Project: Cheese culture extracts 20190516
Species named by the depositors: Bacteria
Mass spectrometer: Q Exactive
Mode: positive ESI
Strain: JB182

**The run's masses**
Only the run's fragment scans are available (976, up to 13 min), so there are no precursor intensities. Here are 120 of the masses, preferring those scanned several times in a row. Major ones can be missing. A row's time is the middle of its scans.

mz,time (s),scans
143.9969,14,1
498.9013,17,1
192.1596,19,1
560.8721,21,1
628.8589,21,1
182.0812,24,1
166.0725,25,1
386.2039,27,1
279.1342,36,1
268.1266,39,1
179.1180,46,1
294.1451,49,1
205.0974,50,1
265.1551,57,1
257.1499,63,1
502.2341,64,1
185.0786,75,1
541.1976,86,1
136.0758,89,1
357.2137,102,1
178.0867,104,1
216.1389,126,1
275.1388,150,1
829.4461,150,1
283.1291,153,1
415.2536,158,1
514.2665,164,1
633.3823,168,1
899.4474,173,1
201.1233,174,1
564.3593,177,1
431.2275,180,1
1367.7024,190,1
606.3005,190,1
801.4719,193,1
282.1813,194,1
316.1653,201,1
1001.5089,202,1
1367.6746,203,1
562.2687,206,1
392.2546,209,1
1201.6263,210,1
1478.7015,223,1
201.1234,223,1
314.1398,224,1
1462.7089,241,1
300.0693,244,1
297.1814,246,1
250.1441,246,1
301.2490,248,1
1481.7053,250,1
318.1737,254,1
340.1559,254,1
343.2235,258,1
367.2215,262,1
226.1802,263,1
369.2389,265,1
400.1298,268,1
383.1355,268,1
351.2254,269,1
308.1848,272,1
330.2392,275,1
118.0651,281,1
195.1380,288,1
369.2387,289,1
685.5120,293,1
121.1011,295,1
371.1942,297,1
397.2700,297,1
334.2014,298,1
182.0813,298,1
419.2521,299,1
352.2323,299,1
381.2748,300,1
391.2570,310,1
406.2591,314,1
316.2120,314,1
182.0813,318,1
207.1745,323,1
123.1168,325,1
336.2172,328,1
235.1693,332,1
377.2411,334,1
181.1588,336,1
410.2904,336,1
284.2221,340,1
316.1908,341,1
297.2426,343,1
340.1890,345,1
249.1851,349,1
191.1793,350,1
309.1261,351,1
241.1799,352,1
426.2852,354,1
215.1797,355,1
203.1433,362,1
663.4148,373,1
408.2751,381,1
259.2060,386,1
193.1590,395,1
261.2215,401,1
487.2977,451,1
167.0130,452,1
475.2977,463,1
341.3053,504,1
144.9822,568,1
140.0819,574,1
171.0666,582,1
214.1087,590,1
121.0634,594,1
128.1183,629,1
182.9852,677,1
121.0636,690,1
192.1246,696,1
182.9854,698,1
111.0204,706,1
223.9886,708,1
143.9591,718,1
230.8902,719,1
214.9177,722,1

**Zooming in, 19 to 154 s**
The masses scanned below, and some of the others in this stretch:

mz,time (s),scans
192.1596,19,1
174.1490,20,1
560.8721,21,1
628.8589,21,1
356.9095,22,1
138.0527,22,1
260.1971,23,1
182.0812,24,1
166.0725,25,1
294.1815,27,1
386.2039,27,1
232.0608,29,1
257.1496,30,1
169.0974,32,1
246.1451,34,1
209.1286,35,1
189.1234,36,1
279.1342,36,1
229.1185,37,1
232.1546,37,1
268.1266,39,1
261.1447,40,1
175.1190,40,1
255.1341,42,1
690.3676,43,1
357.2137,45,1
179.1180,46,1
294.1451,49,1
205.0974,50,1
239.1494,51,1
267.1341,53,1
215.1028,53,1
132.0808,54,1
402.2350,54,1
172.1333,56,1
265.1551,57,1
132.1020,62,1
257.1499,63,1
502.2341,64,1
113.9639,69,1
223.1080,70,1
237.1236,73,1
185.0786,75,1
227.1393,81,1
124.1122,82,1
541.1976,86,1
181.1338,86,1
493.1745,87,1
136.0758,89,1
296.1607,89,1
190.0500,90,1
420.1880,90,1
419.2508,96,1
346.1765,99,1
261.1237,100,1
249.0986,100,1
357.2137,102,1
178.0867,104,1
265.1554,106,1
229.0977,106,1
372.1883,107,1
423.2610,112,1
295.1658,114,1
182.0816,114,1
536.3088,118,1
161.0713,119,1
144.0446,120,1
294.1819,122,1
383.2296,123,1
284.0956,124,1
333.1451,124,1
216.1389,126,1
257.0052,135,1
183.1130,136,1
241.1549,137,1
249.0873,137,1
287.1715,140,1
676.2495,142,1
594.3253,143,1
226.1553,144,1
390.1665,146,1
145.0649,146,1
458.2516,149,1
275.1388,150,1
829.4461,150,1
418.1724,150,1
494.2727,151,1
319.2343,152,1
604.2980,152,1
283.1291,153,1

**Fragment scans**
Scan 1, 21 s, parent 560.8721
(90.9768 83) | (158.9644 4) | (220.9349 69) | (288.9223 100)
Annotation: Reads as inorganic or metal-containing ion.

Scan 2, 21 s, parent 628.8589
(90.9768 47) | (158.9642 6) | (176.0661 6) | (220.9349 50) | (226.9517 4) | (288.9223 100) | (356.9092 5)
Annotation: Reads as inorganic or metal-containing ion.

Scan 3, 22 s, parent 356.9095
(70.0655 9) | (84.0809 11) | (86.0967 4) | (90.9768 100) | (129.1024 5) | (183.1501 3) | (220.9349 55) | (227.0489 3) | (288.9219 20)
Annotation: Low-mass fragments fit 84.0809 C5H10N+, 70.0655 C4H8N+.

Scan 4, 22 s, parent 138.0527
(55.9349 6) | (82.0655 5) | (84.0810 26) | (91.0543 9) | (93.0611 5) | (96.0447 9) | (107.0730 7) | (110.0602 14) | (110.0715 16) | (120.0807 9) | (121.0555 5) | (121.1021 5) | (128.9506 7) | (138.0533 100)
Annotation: The ion is C5H9NNaO2+. Another ion of the same compound would help confirm this.

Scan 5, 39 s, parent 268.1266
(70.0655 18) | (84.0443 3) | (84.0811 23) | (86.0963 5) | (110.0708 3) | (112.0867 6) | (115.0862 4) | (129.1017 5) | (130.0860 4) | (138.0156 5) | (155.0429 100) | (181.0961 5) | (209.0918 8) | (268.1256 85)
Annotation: C10H19N3NaO4+; most likely C10H19N3O4 as [M+Na]+. No structure assigned. Likely class: Carboxylic acids and derivatives.
Annotated peaks:
70.0655 C4H8N+
84.0811 C5H10N+
86.0963 C5H12N+
112.0867 C5H10N3+
115.0862 C5H11N2O+
129.1017 C6H13N2O+
130.0860 C6H12NO2+
138.0156 C4H5NNaO3+
155.0429 C4H8N2NaO3+
209.0918 C10H13N2O3+
268.1256 C10H19N3NaO4+ precursor

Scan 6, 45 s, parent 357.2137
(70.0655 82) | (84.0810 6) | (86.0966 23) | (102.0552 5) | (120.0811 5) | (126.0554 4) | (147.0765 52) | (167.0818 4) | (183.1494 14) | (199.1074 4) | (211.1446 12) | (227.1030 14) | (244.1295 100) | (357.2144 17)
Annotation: C16H29N4O5+; most likely C16H28N4O5 as [M+H]+. No structure assigned.
Possible structures for C16H28N4O5 [M+H]+ (probability):
Leu-Pro-Gln, CC(C)CC(N)C(=O)N1CCCC1C(=O)NC(CCC(N)=O)C(=O)O 0.24
Ile-Pro-Gln, CCC(C)C(N)C(=O)N1CCCC1C(=O)NC(CCC(N)=O)C(=O)O 0.15
something else 0.61
Annotated peaks:
70.0655 C4H8N+
84.0810 C5H10N+
86.0966 C5H12N+
102.0552 C4H8NO2+
120.0811 C8H10N+
147.0765 C5H11N2O3+
183.1494 C10H19N2O+
199.1074 C9H15N2O3+
211.1446 C11H19N2O2+
227.1030 C10H15N2O4+
244.1295 C10H18N3O4+
357.2144 C16H29N4O5+ precursor

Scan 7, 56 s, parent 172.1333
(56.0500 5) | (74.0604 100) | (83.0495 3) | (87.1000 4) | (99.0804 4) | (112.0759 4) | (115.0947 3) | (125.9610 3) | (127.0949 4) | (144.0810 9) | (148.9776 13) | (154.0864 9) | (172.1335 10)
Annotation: Likely CC1(C)CC(=O)CC(C)(C)N1O (C9H17NO2, [M+H]+).
Possible structures for C9H17NO2 [M+H]+ (probability):
CC1(C)CC(=O)CC(C)(C)N1O 0.75
3,3,7,7-tetramethyloxazepan-5-one, CC1(C)CC(=O)CC(C)(C)ON1 0.03
1-(2-hydroxyethyl)-2,2-dimethylpiperidin-4-one, CC1(C)CC(=O)CCN1CCO 0.03
something else 0.19
Annotated peaks:
56.0500 C3H6N+
74.0604 C3H8NO+
112.0759 C6H10NO+
172.1335 C9H18NO2+ precursor

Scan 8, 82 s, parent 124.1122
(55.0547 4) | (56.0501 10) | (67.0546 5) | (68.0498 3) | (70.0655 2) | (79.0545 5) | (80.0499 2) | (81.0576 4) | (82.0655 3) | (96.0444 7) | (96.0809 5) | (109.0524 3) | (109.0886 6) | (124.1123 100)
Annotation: The ion is C8H14N+.
Annotated peaks:
55.0547 C4H7+
56.0501 C3H6N+
67.0546 C5H7+
68.0498 C4H6N+
70.0655 C4H8N+
79.0545 C6H7+
80.0499 C5H6N+
82.0655 C5H8N+
96.0809 C6H10N+
124.1123 C8H14N+ precursor

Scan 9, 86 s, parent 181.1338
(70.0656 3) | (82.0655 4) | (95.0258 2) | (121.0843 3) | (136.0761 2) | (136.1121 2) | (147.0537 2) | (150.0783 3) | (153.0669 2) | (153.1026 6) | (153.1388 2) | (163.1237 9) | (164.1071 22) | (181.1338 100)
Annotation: Tentative composition C10H17N2O+.
Annotated peaks:
70.0656 C4H8N+
82.0655 C5H8N+
136.0761 C8H10NO+
136.1121 C9H14N+
153.1026 C8H13N2O+
153.1388 C9H17N2+
163.1237 C10H15N2+
164.1071 C10H14NO+
181.1338 C10H17N2O+ precursor

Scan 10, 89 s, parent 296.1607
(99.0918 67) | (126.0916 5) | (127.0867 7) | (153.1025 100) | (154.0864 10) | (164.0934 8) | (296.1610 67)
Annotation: Tentative composition C14H22N3O4+.
Annotated peaks:
99.0918 C5H11N2+
126.0916 C7H12NO+
127.0867 C6H11N2O+
153.1025 C8H13N2O+
154.0864 C8H12NO2+
296.1610 C14H22N3O4+ precursor

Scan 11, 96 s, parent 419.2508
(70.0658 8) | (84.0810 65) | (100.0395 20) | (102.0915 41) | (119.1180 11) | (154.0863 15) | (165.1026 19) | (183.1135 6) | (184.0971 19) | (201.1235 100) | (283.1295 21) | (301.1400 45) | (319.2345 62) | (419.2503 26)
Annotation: The ion is C18H35N4O7+.
Annotated peaks:
70.0658 C4H8N+
84.0810 C5H10N+
100.0395 C4H6NO2+
102.0915 C5H12NO+
119.1180 C5H15N2O+
154.0863 C8H12NO2+
165.1026 C9H13N2O+
183.1135 C9H15N2O2+
184.0971 C9H14NO3+
201.1235 C9H17N2O3+
301.1400 C13H21N2O6+
319.2345 C14H31N4O4+
419.2503 C18H35N4O7+ precursor

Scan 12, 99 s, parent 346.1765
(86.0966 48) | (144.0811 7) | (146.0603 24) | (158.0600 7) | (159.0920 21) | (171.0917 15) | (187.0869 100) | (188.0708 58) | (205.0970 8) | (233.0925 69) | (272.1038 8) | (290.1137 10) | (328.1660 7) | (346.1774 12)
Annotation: C18H24N3O4+; most likely C18H23N3O4 as [M+H]+. No structure assigned.
Annotated peaks:
86.0966 C5H12N+
144.0811 C10H10N+
146.0603 C9H8NO+
158.0600 C10H8NO+
159.0920 C10H11N2+
171.0917 C11H11N2+
187.0869 C11H11N2O+
188.0708 C11H10NO2+
205.0970 C11H13N2O2+
233.0925 C12H13N2O3+
272.1038 C14H14N3O3+
290.1137 C14H16N3O4+
328.1660 C18H22N3O3+
346.1774 C18H24N3O4+ precursor

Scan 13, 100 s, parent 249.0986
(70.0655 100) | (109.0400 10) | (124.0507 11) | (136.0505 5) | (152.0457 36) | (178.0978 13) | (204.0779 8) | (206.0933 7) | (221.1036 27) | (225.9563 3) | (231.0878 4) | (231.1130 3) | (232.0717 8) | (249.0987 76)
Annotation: The ion is C11H13N4O3+.
Annotated peaks:
70.0655 C4H8N+
109.0400 C5H5N2O+
124.0507 C5H6N3O+
136.0505 C6H6N3O+
152.0457 C6H6N3O2+
178.0978 C9H12N3O+
204.0779 C10H10N3O2+
206.0933 C10H12N3O2+
221.1036 C10H13N4O2+
232.0717 C11H10N3O3+
249.0987 C11H13N4O3+ precursor

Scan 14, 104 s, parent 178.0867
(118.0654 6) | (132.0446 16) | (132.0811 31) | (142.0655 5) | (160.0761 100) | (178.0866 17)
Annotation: C10H12NO2+; most likely C10H11NO2 as [M+H]+. No structure assigned.
Possible structures for C10H11NO2 [M+H]+ (probability):
3-(2-hydroxyethyl)-1,3-dihydroindol-2-one, O=C1Nc2ccccc2C1CCO 0.06
3-hydroxy-1,3,4,5-tetrahydro-1-benzazepin-2-one, O=C1Nc2ccccc2CCC1O 0.06
3a-Hydroxyfuroindoline, OC12CCOC1Nc1ccccc12 0.04
CC1c2ccccc2NC(=O)C1O (in silico) 0.03
something else 0.81
Annotated peaks:
118.0654 C8H8N+
132.0446 C8H6NO+
132.0811 C9H10N+
142.0655 C10H8N+
160.0761 C10H10NO+
178.0866 C10H12NO2+ precursor

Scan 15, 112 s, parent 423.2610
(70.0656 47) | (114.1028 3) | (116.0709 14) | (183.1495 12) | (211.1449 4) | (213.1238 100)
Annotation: C21H35N4O5+; most likely C21H34N4O5 as [M+H]+. No structure assigned.
Possible structures for C21H34N4O5 [M+H]+ (probability):
CC(C)CC(NC(=O)C1CCCN1)C(=O)N1CCCC1C(=O)N1CCCC1C(=O)O (in silico) 0.07
CCC(C)C(NC(=O)C1CCCN1)C(=O)N1CCCC1C(=O)N1CCCC1C(=O)O (in silico) 0.06
something else 0.87
Annotated peaks:
70.0656 C4H8N+
116.0709 C5H10NO2+
183.1495 C10H19N2O+
211.1449 C11H19N2O2+
213.1238 C10H17N2O3+

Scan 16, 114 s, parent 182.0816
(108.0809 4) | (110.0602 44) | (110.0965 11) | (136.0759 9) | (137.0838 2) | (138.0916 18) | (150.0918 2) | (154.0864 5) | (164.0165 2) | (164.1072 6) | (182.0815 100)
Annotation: The ion is C9H12NO3+.
Annotated peaks:
108.0809 C7H10N+
110.0602 C6H8NO+
110.0965 C7H12N+
136.0759 C8H10NO+
138.0916 C8H12NO+
154.0864 C8H12NO2+
182.0815 C9H12NO3+ precursor

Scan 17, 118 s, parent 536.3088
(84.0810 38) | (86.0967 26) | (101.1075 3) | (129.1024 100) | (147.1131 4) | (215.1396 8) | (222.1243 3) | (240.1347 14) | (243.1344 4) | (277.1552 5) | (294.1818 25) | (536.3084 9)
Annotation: C26H42N5O7+; most likely C26H41N5O7 as [M+H]+. No structure assigned.
Possible structures for C26H41N5O7 [M+H]+ (probability):
CCC(C)C(N)C(=O)NC(CCC(=O)O)C(=O)NC(CCCCN)C(=O)NC(Cc1ccccc1)C(=O)O (in silico) 0.20
something else 0.80
Annotated peaks:
84.0810 C5H10N+
86.0967 C5H12N+
129.1024 C6H13N2O+
215.1396 C10H19N2O3+
240.1347 C11H18N3O3+
243.1344 C11H19N2O4+
277.1552 C15H21N2O3+
294.1818 C15H24N3O3+
536.3084 C26H42N5O7+ precursor

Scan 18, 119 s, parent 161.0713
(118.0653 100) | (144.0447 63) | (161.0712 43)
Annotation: C9H9N2O+; most likely C9H8N2O as [M+H]+. No structure assigned.
Possible structures for C9H8N2O [M+H]+ (probability):
1H-indole-3-carboxamide, NC(=O)c1c[nH]c2ccccc12 0.19
something else 0.81
Annotated peaks:
118.0653 C8H8N+
144.0447 C9H6NO+
161.0712 C9H9N2O+ precursor

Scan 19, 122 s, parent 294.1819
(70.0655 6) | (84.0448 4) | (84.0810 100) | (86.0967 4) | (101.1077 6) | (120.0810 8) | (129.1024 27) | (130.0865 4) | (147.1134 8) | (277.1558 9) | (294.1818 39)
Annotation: The ion is C15H24N3O3+.
Annotated peaks:
70.0655 C4H8N+
84.0810 C5H10N+
101.1077 C5H13N2+
120.0810 C8H10N+
129.1024 C6H13N2O+
147.1134 C6H15N2O2+
277.1558 C15H21N2O3+
294.1818 C15H24N3O3+ precursor

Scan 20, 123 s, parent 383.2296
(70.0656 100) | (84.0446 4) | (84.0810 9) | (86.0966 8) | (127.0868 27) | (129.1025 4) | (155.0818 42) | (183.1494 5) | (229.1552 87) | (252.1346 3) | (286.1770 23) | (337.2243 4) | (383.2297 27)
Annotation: C18H31N4O5+; most likely C18H30N4O5 as [M+H]+. No structure assigned.
Possible structures for C18H30N4O5 [M+H]+ (probability):
CCC(C)C(NC(=O)C1CCCN1C(=O)CNC(=O)C1CCCN1)C(=O)O (in silico) 0.13
CC(C)CC(NC(=O)C1CCCN1C(=O)CNC(=O)C1CCCN1)C(=O)O (in silico) 0.05
something else 0.82
Annotated peaks:
70.0656 C4H8N+
84.0810 C5H10N+
86.0966 C5H12N+
127.0868 C6H11N2O+
129.1025 C6H13N2O+
155.0818 C7H11N2O2+
183.1494 C10H19N2O+
229.1552 C11H21N2O3+
286.1770 C13H24N3O4+
337.2243 C17H29N4O3+
383.2297 C18H31N4O5+ precursor

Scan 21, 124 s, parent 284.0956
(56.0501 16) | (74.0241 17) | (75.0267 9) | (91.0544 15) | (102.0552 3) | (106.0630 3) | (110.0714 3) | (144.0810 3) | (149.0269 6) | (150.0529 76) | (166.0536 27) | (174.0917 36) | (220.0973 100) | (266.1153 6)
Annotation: C13H18NO4S+; most likely C13H17NO4S as [M+H]+. No structure assigned.
Possible structures for C13H17NO4S [M+H]+ (probability):
4-methylsulfinyl-2-[(2-phenylacetyl)amino]butanoic acid, CS(=O)CCC(NC(=O)Cc1ccccc1)C(=O)O (in silico) 0.22
something else 0.78
Annotated peaks:
56.0501 C3H6N+
74.0241 C2H4NO2+
75.0267 C3H7S+
91.0544 C7H7+
149.0269 C5H9O3S+
166.0536 C5H12NO3S+
174.0917 C11H12NO+
220.0973 C12H14NO3+

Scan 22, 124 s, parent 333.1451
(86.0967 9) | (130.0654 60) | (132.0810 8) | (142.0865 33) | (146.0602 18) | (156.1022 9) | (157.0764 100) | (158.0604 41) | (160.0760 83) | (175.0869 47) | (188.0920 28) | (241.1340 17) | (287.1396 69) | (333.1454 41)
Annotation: C17H21N2O5+; most likely C17H20N2O5 as [M+H]+. No structure assigned.
Possible structures for C17H20N2O5 [M+H]+ (probability):
CC(C)CC1(C(=O)O)NC(C(=O)O)CC12C(=O)Nc1ccccc12 (in silico) 0.12
something else 0.88
Annotated peaks:
86.0967 C5H12N+
130.0654 C9H8N+
132.0810 C9H10N+
142.0865 C7H12NO2+
146.0602 C9H8NO+
156.1022 C8H14NO2+
157.0764 C10H9N2+
158.0604 C10H8NO+
160.0760 C10H10NO+
175.0869 C10H11N2O+
188.0920 C8H14NO4+
241.1340 C15H17N2O+
287.1396 C16H19N2O3+
333.1454 C17H21N2O5+ precursor

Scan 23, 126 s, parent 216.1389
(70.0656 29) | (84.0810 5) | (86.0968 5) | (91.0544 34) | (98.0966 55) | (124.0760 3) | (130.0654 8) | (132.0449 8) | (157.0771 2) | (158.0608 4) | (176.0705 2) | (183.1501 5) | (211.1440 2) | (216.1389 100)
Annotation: The ion is C14H18NO+.
Annotated peaks:
70.0656 C4H8N+
84.0810 C5H10N+
86.0968 C5H12N+
91.0544 C7H7+
98.0966 C6H12N+
124.0760 C7H10NO+
130.0654 C9H8N+
132.0449 C8H6NO+
158.0608 C10H8NO+
216.1389 C14H18NO+ precursor

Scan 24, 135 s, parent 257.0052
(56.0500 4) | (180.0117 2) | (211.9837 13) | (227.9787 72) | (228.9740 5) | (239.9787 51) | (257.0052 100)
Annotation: Tentative composition C9H9N2O3S2+.
Annotated peaks:
56.0500 C3H6N+
211.9837 C8H6NO2S2+
227.9787 C8H6NO3S2+
228.9740 C7H5N2O3S2+
239.9787 C9H6NO3S2+
257.0052 C9H9N2O3S2+ precursor

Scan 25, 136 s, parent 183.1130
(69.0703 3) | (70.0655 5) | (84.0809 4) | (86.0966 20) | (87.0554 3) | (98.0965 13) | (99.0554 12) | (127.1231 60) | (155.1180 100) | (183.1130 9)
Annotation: The ion is C9H15N2O2+.
Possible structures for C9H14N2O2 [M+H]+ (probability):
Cyclo(dehydroala-Leu), C=C1NC(=O)C(CC(C)C)NC1=O 0.22
Cyclo-(dehydroAla-Ile), C=C1NC(=O)C(C(C)CC)NC1=O 0.04
something else 0.74
Annotated peaks:
70.0655 C4H8N+
86.0966 C5H12N+
98.0965 C6H12N+
99.0554 C4H7N2O+
127.1231 C7H15N2+
155.1180 C8H15N2O+
183.1130 C9H15N2O2+ precursor

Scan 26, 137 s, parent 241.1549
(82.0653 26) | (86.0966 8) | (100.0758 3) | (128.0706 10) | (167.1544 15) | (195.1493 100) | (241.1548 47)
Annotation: C12H21N2O3+; most likely C12H20N2O3 as [M+H]+. No structure assigned.
Possible structures for C12H20N2O3 [M+H]+ (probability):
CCC(C)C(NC(=O)C1=NCCCC1)C(=O)O (in silico) 0.13
CC(C)CC(NC(=O)C1=NCCCC1)C(=O)O (in silico) 0.05
CCC(C)C(NC(=O)C(C)=C1CNC1)C(=O)O 0.03
something else 0.79
Annotated peaks:
82.0653 C5H8N+
86.0966 C5H12N+
128.0706 C6H10NO2+
167.1544 C10H19N2+
195.1493 C11H19N2O+
241.1548 C12H21N2O3+ precursor

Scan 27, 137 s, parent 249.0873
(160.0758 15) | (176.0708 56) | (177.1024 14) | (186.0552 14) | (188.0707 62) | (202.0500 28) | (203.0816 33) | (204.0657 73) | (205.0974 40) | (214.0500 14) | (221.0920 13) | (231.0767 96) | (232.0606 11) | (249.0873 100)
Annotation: C12H13N2O4+; most likely C12H12N2O4 as [M+H]+. No structure assigned.
Annotated peaks:
160.0758 C10H10NO+
176.0708 C10H10NO2+
177.1024 C10H13N2O+
186.0552 C11H8NO2+
188.0707 C11H10NO2+
202.0500 C11H8NO3+
203.0816 C11H11N2O2+
204.0657 C11H10NO3+
205.0974 C11H13N2O2+
214.0500 C12H8NO3+
221.0920 C11H13N2O3+
231.0767 C12H11N2O3+
232.0606 C12H10NO4+
249.0873 C12H13N2O4+ precursor

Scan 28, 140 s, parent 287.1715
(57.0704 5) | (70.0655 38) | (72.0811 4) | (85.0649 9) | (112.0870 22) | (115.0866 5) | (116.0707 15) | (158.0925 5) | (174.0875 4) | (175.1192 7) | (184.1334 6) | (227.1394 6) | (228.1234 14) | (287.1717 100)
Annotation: Level 3: related to the [M+H]+ ion of Arg-C5:0, CCCCC(=O)NC(CCCNC(=N)N)C(=O)O, with +CO (+27.9949 Da). So [M+H]+ of C12H22N4O4. The formula is firmer than the structure.
Annotated peaks:
57.0704 C4H9+
70.0655 C4H8N+
72.0811 C4H10N+
85.0649 C5H9O+
112.0870 C5H10N3+
115.0866 C5H11N2O+
116.0707 C5H10NO2+
158.0925 C6H12N3O2+
175.1192 C6H15N4O2+
184.1334 C10H18NO2+
227.1394 C11H19N2O3+
228.1234 C11H18NO4+
287.1717 C12H23N4O4+ precursor

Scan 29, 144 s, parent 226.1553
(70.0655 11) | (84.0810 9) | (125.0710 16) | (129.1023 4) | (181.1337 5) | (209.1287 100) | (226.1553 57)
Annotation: C11H20N3O2+; most likely C11H19N3O2 as [M+H]+. No structure assigned.
Annotated peaks:
70.0655 C4H8N+
84.0810 C5H10N+
125.0710 C6H9N2O+
129.1023 C6H13N2O+
181.1337 C10H17N2O+
209.1287 C11H17N2O2+
226.1553 C11H20N3O2+ precursor

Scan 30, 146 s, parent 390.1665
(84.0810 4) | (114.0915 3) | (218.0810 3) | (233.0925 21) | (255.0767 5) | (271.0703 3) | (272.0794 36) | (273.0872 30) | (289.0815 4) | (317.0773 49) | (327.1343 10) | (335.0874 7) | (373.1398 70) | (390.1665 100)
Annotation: The ion is C19H24N3O6+.
Annotated peaks:
84.0810 C5H10N+
114.0915 C6H12NO+
218.0810 C12H12NO3+
233.0925 C12H13N2O3+
255.0767 C14H11N2O3+
272.0794 C14H12N2O4+•
273.0872 C14H13N2O4+
289.0815 C14H13N2O5+
317.0773 C15H13N2O6+
327.1343 C18H19N2O4+
373.1398 C19H21N2O6+
390.1665 C19H24N3O6+ precursor

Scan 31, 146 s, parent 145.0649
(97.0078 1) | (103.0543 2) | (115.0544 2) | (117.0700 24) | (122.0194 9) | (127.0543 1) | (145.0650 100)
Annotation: The ion is C10H9O+.
Annotated peaks:
103.0543 C8H7+
115.0544 C9H7+
117.0700 C9H9+
145.0650 C10H9O+ precursor

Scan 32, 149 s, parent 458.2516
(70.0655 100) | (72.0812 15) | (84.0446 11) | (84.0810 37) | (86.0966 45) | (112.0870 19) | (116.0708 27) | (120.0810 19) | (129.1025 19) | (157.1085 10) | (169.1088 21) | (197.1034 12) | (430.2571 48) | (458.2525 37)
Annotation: C22H32N7O4+; most likely C22H31N7O4 as [M+H]+. No structure assigned.
Possible structures for C22H31N7O4 [M+H]+ (probability):
N=C(N)NCCCC1NC(=O)CNC(=O)C2CCCN2C(=O)C(Cc2ccccc2)NC1=O (in silico) 0.10
N=C(N)NCCCC1NC(=O)C(Cc2ccccc2)NC(=O)C2CCCN2C(=O)CNC1=O (in silico) 0.03
something else 0.87
Annotated peaks:
70.0655 C4H8N+
72.0812 C4H10N+
84.0446 C4H6NO+
84.0810 C5H10N+
86.0966 C5H12N+
112.0870 C5H10N3+
116.0708 C5H10NO2+
120.0810 C8H10N+
129.1025 C6H13N2O+
157.1085 C6H13N4O+
169.1088 C7H13N4O+
197.1034 C8H13N4O2+
430.2571 C21H32N7O3+
458.2525 C22H32N7O4+ precursor

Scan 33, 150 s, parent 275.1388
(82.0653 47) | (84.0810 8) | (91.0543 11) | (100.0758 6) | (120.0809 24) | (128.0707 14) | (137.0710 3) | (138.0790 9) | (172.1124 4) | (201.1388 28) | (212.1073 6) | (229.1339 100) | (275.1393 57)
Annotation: C15H19N2O3+; most likely C15H18N2O3 as [M+H]+. No structure assigned. Likely class: Carboxylic acids and derivatives.
Possible structures for C15H18N2O3 [M+H]+ (probability):
O=C(NC(Cc1ccccc1)C(=O)O)C1=NCCCC1 (in silico) 0.15
something else 0.85
Annotated peaks:
82.0653 C5H8N+
84.0810 C5H10N+
91.0543 C7H7+
100.0758 C5H10NO+
120.0809 C8H10N+
128.0707 C6H10NO2+
201.1388 C13H17N2+
212.1073 C14H14NO+
229.1339 C14H17N2O+
275.1393 C15H19N2O3+ precursor

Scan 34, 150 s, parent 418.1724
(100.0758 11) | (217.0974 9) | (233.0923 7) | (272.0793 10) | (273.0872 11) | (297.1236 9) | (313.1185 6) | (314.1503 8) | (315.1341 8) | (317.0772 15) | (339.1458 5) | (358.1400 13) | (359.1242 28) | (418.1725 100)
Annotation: C19H24N5O6+; most likely C19H23N5O6 as [M+H]+. No structure assigned.
Annotated peaks:
100.0758 C5H10NO+
217.0974 C12H13N2O2+
233.0923 C12H13N2O3+
272.0793 C14H12N2O4+•
273.0872 C14H13N2O4+
297.1236 C17H17N2O3+
313.1185 C17H17N2O4+
314.1503 C17H20N3O3+
315.1341 C17H19N2O4+
317.0772 C15H13N2O6+
339.1458 C18H19N4O3+
358.1400 C18H20N3O5+
359.1242 C18H19N2O6+
418.1725 C19H24N5O6+ precursor

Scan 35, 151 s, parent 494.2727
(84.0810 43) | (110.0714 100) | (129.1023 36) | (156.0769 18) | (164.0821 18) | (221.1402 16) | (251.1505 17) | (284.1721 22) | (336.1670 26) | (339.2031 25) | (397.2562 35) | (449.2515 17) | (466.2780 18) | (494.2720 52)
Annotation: C22H36N7O6+; most likely C22H35N7O6 as [M+H]+. No structure assigned.
Annotated peaks:
84.0810 C5H10N+
110.0714 C5H8N3+
129.1023 C6H13N2O+
156.0769 C6H10N3O2+
164.0821 C8H10N3O+
251.1505 C12H19N4O2+
284.1721 C12H22N5O3+
336.1670 C15H22N5O4+
339.2031 C16H27N4O4+
397.2562 C18H33N6O4+
449.2515 C21H33N6O5+
466.2780 C21H36N7O5+
494.2720 C22H36N7O6+ precursor

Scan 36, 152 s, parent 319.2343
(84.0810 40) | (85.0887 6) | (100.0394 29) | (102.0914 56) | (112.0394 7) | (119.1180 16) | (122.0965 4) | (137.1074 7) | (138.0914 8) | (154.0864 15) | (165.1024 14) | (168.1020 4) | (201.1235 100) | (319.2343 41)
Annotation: C14H31N4O4+; most likely C14H30N4O4 as [M+H]+. No structure assigned.
Possible structures for C14H30N4O4 [M+H]+ (probability):
NCCCCCN(O)C(=O)CCC(=O)NCCCCCNO (in silico) 0.17
NCCCCCN(O)C(=O)CCC(=O)N(O)CCCCCN (in silico) 0.04
something else 0.79
Annotated peaks:
84.0810 C5H10N+
100.0394 C4H6NO2+
102.0914 C5H12NO+
112.0394 C5H6NO2+
119.1180 C5H15N2O+
137.1074 C8H13N2+
138.0914 C8H12NO+
154.0864 C8H12NO2+
165.1024 C9H13N2O+
201.1235 C9H17N2O3+
319.2343 C14H31N4O4+ precursor

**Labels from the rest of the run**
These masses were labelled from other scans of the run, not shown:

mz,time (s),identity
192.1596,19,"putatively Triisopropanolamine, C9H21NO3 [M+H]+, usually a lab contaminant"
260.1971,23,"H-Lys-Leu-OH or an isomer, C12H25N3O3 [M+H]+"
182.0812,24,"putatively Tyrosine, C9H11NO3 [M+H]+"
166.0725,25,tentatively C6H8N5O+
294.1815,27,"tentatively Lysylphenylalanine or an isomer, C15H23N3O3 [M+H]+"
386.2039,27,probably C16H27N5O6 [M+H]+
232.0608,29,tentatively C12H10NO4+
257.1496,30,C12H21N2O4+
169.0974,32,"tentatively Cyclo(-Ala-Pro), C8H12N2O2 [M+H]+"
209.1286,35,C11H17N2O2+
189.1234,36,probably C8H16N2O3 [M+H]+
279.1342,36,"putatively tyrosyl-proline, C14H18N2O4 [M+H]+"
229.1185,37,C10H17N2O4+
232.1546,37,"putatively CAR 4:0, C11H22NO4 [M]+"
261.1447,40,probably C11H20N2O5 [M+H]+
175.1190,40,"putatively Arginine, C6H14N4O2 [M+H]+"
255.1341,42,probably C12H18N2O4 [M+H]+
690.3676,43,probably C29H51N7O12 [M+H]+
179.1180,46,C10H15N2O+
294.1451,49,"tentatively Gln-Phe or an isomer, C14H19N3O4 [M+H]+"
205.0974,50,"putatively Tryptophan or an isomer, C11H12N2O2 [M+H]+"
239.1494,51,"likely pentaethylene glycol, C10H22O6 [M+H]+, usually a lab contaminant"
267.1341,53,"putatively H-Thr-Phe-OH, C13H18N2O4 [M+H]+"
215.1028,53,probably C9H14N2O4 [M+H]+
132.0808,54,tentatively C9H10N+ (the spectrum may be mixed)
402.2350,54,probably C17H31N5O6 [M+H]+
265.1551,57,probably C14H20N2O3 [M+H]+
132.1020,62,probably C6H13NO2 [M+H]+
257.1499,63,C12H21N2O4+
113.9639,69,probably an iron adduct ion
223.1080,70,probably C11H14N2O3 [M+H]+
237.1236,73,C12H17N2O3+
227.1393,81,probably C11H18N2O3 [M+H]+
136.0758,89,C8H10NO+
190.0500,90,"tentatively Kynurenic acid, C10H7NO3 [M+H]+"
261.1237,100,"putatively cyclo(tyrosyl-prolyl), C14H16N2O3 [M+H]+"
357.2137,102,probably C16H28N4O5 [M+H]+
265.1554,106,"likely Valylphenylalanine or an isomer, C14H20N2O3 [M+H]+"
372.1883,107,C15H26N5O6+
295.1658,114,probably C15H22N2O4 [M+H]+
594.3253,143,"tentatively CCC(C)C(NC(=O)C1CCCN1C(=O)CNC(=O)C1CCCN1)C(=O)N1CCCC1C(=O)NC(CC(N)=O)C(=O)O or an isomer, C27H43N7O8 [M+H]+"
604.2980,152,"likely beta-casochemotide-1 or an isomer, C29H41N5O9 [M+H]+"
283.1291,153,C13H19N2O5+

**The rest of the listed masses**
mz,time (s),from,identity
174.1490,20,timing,"probably [M+H-H2O]+ of the molecule that gives 192.1596 (putatively Triisopropanolamine), usually a lab contaminant"
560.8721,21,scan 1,probably an inorganic or metal-containing ion
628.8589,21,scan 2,probably an inorganic or metal-containing ion
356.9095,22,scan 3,no label
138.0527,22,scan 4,probably C5H9NNaO2+
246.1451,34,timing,probably [M+H]+ of the molecule that gives 268.1266 (C10H19N3O4)
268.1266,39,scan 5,probably C10H19N3O4 [M+Na]+
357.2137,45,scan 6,probably C16H28N4O5 [M+H]+
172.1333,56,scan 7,"likely CC1(C)CC(=O)CC(C)(C)N1O, C9H17NO2 [M+H]+, usually a lab contaminant"
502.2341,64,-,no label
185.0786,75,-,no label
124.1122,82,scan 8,C8H14N+
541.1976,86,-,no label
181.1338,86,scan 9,tentatively C10H17N2O+
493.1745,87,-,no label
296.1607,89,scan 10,tentatively C14H22N3O4+
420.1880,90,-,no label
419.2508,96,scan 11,C18H35N4O7+
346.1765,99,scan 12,probably C18H23N3O4 [M+H]+
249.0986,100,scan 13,C11H13N4O3+
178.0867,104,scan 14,probably C10H11NO2 [M+H]+
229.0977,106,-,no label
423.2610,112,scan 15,probably C21H34N4O5 [M+H]+
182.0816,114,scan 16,C9H12NO3+
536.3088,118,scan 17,probably C26H41N5O7 [M+H]+
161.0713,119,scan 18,probably C9H8N2O [M+H]+
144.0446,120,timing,probably [M+H-NH3]+ of the molecule that gives 161.0713 (C9H8N2O)
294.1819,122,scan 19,C15H24N3O3+
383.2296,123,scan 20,probably C18H30N4O5 [M+H]+
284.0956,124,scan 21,probably C13H17NO4S [M+H]+
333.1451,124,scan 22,probably C17H20N2O5 [M+H]+
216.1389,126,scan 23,C14H18NO+
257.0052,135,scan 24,tentatively C9H9N2O3S2+
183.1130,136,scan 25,C9H15N2O2+
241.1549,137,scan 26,probably C12H20N2O3 [M+H]+
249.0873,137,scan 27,probably C12H12N2O4 [M+H]+
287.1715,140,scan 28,probably C12H22N4O4 [M+H]+
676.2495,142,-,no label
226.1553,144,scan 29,probably C11H19N3O2 [M+H]+
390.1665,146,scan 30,C19H24N3O6+
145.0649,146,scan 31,C10H9O+
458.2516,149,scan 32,probably C22H31N7O4 [M+H]+
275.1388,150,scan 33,probably C15H18N2O3 [M+H]+
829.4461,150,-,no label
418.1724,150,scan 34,probably C19H23N5O6 [M+H]+
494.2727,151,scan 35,probably C22H35N7O6 [M+H]+
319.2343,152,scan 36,probably C14H30N4O4 [M+H]+

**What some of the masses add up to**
- At 19 s, 2 masses probably come from one molecule, putatively Triisopropanolamine (C9H21NO3), usually a lab contaminant: 192.1596 [M+H]+ and 174.1490 [M+H-H2O]+.
- At 39 s, 2 masses probably come from one molecule, C10H19N3O4: 268.1266 [M+Na]+ and 246.1451 [M+H]+.
- At 119 s, 2 masses probably come from one molecule, C9H8N2O: 161.0713 [M+H]+ and 144.0446 [M+H-NH3]+.